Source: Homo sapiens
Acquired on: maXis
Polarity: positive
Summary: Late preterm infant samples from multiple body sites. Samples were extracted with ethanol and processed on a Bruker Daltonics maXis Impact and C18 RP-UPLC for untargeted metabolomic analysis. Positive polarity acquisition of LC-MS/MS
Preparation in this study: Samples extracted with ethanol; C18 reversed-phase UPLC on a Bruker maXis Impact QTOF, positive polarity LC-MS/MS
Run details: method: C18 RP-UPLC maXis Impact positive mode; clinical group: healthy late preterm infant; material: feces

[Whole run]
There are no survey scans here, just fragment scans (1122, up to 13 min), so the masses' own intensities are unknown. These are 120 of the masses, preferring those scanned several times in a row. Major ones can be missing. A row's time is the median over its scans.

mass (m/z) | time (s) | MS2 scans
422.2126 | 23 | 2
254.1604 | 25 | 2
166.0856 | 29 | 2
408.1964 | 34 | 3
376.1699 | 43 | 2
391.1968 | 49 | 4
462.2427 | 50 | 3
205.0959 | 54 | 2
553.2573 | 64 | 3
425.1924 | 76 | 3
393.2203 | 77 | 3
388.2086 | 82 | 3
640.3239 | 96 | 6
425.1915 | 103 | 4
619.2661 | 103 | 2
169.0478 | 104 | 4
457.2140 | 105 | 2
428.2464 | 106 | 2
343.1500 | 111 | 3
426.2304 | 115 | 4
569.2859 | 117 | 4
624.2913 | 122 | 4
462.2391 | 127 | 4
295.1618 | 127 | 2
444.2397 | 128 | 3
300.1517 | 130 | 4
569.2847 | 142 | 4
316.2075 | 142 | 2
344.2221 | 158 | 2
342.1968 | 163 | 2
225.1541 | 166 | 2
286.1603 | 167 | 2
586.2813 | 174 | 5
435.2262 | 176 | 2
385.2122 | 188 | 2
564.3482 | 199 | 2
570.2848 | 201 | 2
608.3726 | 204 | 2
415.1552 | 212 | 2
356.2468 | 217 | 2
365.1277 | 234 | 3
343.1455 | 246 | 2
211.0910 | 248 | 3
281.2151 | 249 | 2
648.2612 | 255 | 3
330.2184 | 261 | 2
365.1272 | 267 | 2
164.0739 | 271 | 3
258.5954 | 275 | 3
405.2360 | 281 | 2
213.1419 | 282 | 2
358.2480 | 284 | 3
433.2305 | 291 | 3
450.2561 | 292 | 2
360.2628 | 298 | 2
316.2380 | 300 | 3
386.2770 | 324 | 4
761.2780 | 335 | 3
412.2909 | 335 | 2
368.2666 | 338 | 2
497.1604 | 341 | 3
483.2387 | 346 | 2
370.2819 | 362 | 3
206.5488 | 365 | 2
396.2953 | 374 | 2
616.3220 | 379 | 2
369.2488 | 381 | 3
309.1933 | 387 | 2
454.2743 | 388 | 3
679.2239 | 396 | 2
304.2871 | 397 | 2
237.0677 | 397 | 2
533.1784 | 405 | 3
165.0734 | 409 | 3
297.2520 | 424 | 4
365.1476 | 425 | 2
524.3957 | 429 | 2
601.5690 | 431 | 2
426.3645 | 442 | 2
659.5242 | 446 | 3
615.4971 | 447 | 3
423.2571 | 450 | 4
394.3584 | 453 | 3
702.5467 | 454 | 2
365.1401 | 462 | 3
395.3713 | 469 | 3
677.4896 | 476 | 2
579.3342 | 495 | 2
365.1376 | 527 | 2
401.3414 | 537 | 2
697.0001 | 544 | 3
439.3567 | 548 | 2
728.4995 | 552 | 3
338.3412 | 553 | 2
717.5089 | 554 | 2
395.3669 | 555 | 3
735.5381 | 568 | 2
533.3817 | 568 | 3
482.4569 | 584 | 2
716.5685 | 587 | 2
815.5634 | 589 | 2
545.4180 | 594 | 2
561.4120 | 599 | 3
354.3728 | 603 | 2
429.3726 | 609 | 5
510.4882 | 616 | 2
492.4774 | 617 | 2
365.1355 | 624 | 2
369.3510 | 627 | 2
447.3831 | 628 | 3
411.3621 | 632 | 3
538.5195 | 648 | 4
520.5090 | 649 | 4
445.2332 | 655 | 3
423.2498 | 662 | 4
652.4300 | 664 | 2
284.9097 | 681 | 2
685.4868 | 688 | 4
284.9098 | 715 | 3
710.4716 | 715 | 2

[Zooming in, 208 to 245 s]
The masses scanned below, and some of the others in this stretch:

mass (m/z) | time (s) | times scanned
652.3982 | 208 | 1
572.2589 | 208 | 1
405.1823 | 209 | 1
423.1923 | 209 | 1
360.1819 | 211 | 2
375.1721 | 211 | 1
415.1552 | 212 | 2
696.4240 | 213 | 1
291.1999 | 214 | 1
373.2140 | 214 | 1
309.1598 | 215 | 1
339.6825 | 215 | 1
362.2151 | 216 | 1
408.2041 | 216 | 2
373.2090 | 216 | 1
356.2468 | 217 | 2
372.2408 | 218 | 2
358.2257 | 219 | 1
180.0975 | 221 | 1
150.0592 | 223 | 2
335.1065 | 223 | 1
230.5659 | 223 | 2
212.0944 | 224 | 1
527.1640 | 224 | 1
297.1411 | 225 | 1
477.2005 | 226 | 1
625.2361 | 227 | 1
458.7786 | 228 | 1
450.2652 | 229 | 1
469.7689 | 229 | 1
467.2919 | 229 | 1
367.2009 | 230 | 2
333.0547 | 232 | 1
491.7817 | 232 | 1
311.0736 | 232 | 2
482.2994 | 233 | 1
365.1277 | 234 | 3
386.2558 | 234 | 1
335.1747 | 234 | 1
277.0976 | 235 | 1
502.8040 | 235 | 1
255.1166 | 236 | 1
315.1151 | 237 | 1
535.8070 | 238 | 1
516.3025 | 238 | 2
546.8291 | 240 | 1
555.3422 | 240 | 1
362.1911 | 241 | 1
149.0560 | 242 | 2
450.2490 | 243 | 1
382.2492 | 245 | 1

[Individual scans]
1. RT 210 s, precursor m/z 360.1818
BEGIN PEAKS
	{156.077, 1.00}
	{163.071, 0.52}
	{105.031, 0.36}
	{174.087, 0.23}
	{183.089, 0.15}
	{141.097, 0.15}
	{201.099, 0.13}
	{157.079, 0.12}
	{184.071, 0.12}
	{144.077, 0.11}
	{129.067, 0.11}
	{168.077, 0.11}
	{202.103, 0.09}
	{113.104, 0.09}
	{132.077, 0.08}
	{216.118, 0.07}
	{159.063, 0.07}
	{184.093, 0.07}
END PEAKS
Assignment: Tentative composition C20H26NO5+. This scan alone may not settle the call.
Chance of each structure for C20H22O5 [M+NH4]+: 0.10 Di(propylene glycol) dibenzoate, CC(COCC(C)OC(=O)c1ccccc1)OC(=O)c1ccccc1; 0.90 none of these

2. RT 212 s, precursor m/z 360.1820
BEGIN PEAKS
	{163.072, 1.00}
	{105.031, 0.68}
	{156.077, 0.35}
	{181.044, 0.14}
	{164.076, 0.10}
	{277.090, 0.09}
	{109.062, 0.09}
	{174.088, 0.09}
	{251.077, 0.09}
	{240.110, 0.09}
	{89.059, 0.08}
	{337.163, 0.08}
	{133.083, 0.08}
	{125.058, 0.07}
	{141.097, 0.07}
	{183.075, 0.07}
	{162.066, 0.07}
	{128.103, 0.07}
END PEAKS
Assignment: Tentative composition C20H26NO5+. Some main peaks are unassigned, so the spectrum may be mixed.

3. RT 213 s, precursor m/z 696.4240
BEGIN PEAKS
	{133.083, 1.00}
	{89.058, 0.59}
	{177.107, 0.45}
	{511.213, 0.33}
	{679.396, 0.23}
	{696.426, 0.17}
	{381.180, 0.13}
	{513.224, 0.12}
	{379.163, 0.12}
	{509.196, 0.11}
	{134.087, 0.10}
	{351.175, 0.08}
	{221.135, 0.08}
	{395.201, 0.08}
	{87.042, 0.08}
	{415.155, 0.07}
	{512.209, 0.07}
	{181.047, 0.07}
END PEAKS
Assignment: Mass differences fit NH3 to 679.396. Small ions: 89.058 C4H9O2+, 87.042 C4H7O2+. Possible markers: 89.058 (polyethylene glycol unit). No confident formula. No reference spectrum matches.

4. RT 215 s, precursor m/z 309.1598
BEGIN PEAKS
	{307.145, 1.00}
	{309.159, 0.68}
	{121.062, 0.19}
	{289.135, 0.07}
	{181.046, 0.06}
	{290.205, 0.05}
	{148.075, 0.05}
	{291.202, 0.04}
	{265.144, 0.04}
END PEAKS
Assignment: Tentative composition C15H24NaO5+. What was isolated is the M+2 isotope of that ion.

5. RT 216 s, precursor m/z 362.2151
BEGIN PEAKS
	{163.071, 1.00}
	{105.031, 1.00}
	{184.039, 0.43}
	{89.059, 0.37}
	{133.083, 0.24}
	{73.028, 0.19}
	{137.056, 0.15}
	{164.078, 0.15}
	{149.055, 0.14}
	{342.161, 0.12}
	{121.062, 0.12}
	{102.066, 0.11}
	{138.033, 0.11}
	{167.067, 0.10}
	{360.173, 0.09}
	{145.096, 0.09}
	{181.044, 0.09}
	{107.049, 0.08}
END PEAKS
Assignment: Small ions: 89.059 C4H9O2+, 73.028 C3H5O2+. Possible markers: 89.059 (polyethylene glycol unit). No confident formula. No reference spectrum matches.

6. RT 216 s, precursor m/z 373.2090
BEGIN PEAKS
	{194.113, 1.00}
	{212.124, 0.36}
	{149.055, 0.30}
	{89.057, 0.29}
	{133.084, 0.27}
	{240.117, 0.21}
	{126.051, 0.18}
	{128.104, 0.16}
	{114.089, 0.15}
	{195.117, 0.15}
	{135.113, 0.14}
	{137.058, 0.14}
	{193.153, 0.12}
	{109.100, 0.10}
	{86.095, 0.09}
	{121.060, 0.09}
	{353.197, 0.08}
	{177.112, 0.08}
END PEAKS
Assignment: Small ions: 86.095 C5H12N+. No confident formula. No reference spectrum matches.

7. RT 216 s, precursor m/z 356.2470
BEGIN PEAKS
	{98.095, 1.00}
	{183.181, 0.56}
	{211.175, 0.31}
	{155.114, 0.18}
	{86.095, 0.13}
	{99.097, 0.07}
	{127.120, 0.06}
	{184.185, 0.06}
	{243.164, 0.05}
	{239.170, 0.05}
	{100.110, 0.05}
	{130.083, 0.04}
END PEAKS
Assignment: Small ions: 98.095 C6H12N+, 86.095 C5H12N+. No confident formula. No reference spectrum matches.

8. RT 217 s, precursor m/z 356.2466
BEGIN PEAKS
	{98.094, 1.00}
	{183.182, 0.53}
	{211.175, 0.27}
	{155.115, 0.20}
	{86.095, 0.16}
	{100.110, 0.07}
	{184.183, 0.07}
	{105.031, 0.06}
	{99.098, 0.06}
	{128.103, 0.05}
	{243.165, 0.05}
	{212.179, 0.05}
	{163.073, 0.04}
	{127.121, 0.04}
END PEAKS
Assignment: Small ions: 98.094 C6H12N+, 86.095 C5H12N+. Possible markers: 86.095 (leucine or isoleucine immonium). No confident formula. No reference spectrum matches.

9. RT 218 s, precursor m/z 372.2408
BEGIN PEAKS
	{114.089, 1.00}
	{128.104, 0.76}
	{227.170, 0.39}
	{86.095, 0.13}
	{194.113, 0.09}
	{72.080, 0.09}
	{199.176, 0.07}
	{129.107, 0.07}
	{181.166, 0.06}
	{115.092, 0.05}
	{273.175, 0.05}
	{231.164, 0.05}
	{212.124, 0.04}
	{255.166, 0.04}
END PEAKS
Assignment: Small ions: 86.095 C5H12N+, 72.080 C4H10N+. No confident formula. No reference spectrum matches.

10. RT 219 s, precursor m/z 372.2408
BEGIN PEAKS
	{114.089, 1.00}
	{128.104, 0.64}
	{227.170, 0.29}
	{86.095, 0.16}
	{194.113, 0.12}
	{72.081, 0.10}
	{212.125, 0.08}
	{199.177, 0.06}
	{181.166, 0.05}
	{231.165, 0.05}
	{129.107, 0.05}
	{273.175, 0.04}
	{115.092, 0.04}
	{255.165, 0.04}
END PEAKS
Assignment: Small ions: 86.095 C5H12N+, 72.081 C4H10N+. Possible markers: 86.095 (leucine or isoleucine immonium). No confident formula. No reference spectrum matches.

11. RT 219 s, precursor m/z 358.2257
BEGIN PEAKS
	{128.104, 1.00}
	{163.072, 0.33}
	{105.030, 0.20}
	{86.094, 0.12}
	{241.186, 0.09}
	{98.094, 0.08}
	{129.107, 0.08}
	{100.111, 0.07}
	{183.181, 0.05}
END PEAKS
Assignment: Small ions: 100.111 C6H14N+, 98.094 C6H12N+. No confident formula. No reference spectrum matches.

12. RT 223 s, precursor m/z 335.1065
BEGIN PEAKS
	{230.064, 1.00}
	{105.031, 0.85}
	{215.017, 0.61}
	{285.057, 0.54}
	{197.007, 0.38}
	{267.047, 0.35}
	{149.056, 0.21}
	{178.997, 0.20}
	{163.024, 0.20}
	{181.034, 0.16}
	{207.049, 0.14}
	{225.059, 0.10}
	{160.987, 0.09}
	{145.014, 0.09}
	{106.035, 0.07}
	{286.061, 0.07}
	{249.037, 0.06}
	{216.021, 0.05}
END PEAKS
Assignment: Likely metal adduct ion.

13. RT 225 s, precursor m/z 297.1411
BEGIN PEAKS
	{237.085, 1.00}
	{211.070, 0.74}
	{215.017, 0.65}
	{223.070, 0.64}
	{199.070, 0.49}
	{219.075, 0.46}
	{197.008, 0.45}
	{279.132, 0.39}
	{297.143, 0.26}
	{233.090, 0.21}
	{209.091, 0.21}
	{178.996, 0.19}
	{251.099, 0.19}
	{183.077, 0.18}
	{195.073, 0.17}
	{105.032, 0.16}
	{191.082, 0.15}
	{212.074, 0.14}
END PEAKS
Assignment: Mass differences fit H2O to 279.132, C2H6O to 251.099. No confident formula. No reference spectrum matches.

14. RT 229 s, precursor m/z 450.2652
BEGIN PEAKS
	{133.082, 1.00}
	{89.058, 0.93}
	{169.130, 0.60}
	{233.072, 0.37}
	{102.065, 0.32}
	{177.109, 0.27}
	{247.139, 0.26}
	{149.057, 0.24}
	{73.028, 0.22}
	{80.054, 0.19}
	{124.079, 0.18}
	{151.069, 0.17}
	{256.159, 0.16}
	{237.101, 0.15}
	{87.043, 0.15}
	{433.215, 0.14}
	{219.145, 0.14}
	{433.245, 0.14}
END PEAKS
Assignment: Small ions: 89.058 C4H9O2+, 87.043 C4H7O2+, 73.028 C3H5O2+. Possible markers: 89.058 (polyethylene glycol unit). No confident formula. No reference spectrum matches.

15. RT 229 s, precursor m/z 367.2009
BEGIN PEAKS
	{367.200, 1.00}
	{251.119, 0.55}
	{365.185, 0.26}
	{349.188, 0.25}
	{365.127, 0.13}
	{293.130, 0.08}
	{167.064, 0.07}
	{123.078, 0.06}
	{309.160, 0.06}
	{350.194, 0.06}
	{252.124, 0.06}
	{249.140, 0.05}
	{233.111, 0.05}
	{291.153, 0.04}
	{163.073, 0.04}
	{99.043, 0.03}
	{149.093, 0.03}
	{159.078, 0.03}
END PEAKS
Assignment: Mass differences fit H2O to 349.188. Tentative composition C22H27N2O3+.

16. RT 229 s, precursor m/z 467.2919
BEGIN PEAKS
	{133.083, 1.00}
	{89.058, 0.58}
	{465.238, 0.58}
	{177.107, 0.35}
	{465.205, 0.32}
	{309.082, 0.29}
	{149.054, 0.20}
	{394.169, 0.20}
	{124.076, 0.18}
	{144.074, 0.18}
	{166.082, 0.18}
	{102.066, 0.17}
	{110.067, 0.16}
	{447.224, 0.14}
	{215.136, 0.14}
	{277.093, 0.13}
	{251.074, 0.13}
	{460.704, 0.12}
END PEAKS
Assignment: Small ions: 89.058 C4H9O2+. Possible markers: 89.058 (polyethylene glycol unit). No confident formula. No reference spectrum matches.

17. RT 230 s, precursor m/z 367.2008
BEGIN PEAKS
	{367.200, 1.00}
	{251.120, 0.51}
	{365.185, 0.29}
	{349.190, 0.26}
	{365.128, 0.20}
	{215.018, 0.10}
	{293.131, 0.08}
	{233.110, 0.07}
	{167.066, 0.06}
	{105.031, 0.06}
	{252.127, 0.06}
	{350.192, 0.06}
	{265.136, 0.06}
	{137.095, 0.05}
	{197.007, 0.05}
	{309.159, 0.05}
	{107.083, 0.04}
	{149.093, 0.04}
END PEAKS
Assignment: Mass differences fit H2O to 349.190. Formula candidates: C14H31N4O5S+ 0.12. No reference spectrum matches.

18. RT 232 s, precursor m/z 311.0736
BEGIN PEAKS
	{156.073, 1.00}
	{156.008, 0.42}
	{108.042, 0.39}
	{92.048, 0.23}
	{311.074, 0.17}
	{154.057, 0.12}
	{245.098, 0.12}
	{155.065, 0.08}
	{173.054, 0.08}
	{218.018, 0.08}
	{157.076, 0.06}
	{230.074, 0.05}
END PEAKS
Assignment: No confident formula. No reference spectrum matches. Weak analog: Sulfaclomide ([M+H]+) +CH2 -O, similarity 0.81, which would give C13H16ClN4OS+.

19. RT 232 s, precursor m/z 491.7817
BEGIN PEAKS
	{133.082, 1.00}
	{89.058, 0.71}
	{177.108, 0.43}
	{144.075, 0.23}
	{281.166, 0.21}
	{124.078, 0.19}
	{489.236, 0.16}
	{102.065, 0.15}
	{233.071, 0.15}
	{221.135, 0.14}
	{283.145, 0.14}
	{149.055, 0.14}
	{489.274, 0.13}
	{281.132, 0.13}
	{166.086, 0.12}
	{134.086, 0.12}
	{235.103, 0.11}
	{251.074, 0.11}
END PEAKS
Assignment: Small ions: 144.075 C5H10N3O2+, 89.058 C4H9O2+. Possible markers: 89.058 (polyethylene glycol unit). No confident formula. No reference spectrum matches.

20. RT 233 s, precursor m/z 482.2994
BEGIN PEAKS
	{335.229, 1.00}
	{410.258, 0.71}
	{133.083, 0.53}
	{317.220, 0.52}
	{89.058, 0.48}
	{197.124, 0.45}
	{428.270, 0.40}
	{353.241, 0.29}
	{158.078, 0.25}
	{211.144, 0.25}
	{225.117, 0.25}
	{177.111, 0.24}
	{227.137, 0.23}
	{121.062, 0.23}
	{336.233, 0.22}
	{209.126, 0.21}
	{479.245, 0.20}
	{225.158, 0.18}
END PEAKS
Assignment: Mass differences fit 3 H2O to 428.270. Small ions: 89.058 C4H9O2+. Possible markers: 89.058 (polyethylene glycol unit). No confident formula. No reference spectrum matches.

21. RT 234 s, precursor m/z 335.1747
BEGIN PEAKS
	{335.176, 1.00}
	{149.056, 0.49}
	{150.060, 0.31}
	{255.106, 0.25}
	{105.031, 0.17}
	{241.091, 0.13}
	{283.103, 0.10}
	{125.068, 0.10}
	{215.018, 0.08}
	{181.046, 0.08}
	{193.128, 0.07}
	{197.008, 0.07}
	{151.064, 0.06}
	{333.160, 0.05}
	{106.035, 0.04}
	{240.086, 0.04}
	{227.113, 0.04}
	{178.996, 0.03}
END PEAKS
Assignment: Formula candidates: C13H27N4O4S+ 0.14. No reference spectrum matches.

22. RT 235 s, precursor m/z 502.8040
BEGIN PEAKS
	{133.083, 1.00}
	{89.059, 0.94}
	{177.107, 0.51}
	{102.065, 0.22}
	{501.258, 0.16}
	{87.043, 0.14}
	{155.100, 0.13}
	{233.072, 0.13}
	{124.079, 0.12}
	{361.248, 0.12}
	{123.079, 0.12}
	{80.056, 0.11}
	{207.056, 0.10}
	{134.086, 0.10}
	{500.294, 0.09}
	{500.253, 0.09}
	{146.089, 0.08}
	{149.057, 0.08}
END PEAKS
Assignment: Small ions: 89.059 C4H9O2+, 87.043 C4H7O2+. Possible markers: 89.059 (polyethylene glycol unit). No confident formula. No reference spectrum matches.

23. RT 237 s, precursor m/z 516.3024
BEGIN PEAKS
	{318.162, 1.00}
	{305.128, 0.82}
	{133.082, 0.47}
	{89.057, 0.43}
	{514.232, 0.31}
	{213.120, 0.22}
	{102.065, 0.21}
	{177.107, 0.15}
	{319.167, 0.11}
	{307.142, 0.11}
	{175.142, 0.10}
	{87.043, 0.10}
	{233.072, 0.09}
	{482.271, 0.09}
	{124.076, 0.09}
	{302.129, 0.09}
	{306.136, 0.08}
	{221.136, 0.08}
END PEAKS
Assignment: Tentative composition C26H46NO7S+. This scan alone may not settle the call. Some main peaks are unassigned, so the spectrum may be mixed.

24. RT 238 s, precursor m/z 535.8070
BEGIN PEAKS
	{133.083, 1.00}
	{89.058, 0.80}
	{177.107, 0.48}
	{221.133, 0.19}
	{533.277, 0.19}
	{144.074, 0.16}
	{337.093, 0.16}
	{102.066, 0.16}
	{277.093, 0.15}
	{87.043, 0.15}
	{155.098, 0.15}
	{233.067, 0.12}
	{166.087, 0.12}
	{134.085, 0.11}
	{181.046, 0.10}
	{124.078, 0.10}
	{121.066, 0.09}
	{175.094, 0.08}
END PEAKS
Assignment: Small ions: 89.058 C4H9O2+, 87.043 C4H7O2+. Possible markers: 89.058 (polyethylene glycol unit). No confident formula. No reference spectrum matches.

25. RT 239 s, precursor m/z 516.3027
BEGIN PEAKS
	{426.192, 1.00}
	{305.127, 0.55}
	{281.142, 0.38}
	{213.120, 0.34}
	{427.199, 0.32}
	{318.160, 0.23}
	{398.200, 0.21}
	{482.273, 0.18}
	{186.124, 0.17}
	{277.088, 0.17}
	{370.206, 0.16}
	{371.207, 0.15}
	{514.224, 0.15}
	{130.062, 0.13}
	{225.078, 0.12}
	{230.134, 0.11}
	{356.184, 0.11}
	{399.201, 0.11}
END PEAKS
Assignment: Tentative composition C26H46NO7S+. This scan alone may not settle the call.

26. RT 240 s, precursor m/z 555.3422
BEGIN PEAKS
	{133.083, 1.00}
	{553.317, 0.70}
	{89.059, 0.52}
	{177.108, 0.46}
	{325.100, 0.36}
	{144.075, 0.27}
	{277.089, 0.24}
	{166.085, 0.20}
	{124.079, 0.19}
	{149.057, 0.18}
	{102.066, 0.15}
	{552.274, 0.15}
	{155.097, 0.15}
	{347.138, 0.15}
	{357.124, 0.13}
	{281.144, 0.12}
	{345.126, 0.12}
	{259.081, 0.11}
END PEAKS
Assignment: Tentative composition C32H47N2O6+. This ion alone may not settle the call.

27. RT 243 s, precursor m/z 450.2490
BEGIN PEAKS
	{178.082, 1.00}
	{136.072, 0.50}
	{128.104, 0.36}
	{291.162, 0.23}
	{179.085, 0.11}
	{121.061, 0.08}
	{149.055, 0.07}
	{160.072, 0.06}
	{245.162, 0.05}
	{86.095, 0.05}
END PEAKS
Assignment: Tentative composition C24H36NO7+. This ion alone may not settle the call.

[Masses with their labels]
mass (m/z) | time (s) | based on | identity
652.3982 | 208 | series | likely a PEG-type polymer or detergent, in a series with steps of C2H4O
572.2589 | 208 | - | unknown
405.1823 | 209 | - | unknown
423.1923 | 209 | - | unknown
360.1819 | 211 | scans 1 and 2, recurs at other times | tentatively C20H26NO5+ (perhaps background, or a peak's tail)
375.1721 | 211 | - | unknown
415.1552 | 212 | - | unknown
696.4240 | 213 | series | likely a PEG-type polymer or detergent, in a series with steps of C2H4O
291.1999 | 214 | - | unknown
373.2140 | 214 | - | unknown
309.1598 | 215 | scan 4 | perhaps an isotope peak of C15H24NaO5+
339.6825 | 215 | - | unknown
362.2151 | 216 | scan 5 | unknown
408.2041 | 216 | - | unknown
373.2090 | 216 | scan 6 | unknown
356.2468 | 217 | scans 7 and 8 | unknown
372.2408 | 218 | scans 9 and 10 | unknown
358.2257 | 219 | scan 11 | unknown
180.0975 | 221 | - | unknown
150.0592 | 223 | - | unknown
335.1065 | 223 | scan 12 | probably a metal adduct ion
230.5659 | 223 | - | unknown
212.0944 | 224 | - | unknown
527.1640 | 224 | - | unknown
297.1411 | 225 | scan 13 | unknown
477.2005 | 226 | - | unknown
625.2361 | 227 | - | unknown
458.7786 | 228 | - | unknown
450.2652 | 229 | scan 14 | unknown
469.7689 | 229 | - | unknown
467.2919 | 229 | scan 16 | unknown
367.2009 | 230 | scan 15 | tentatively C22H27N2O3+
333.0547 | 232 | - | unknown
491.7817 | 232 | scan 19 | unknown
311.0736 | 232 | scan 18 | unknown
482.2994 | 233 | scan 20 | unknown
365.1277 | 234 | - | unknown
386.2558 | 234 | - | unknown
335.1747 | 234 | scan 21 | unknown
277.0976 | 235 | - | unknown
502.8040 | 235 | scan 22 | unknown
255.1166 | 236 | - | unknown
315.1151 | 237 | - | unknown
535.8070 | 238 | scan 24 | unknown
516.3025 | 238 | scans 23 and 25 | tentatively C26H46NO7S+ (the spectrum may be mixed)
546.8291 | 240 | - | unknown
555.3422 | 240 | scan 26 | tentatively C32H47N2O6+
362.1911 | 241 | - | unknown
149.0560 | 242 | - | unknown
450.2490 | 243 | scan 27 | tentatively C24H36NO7+
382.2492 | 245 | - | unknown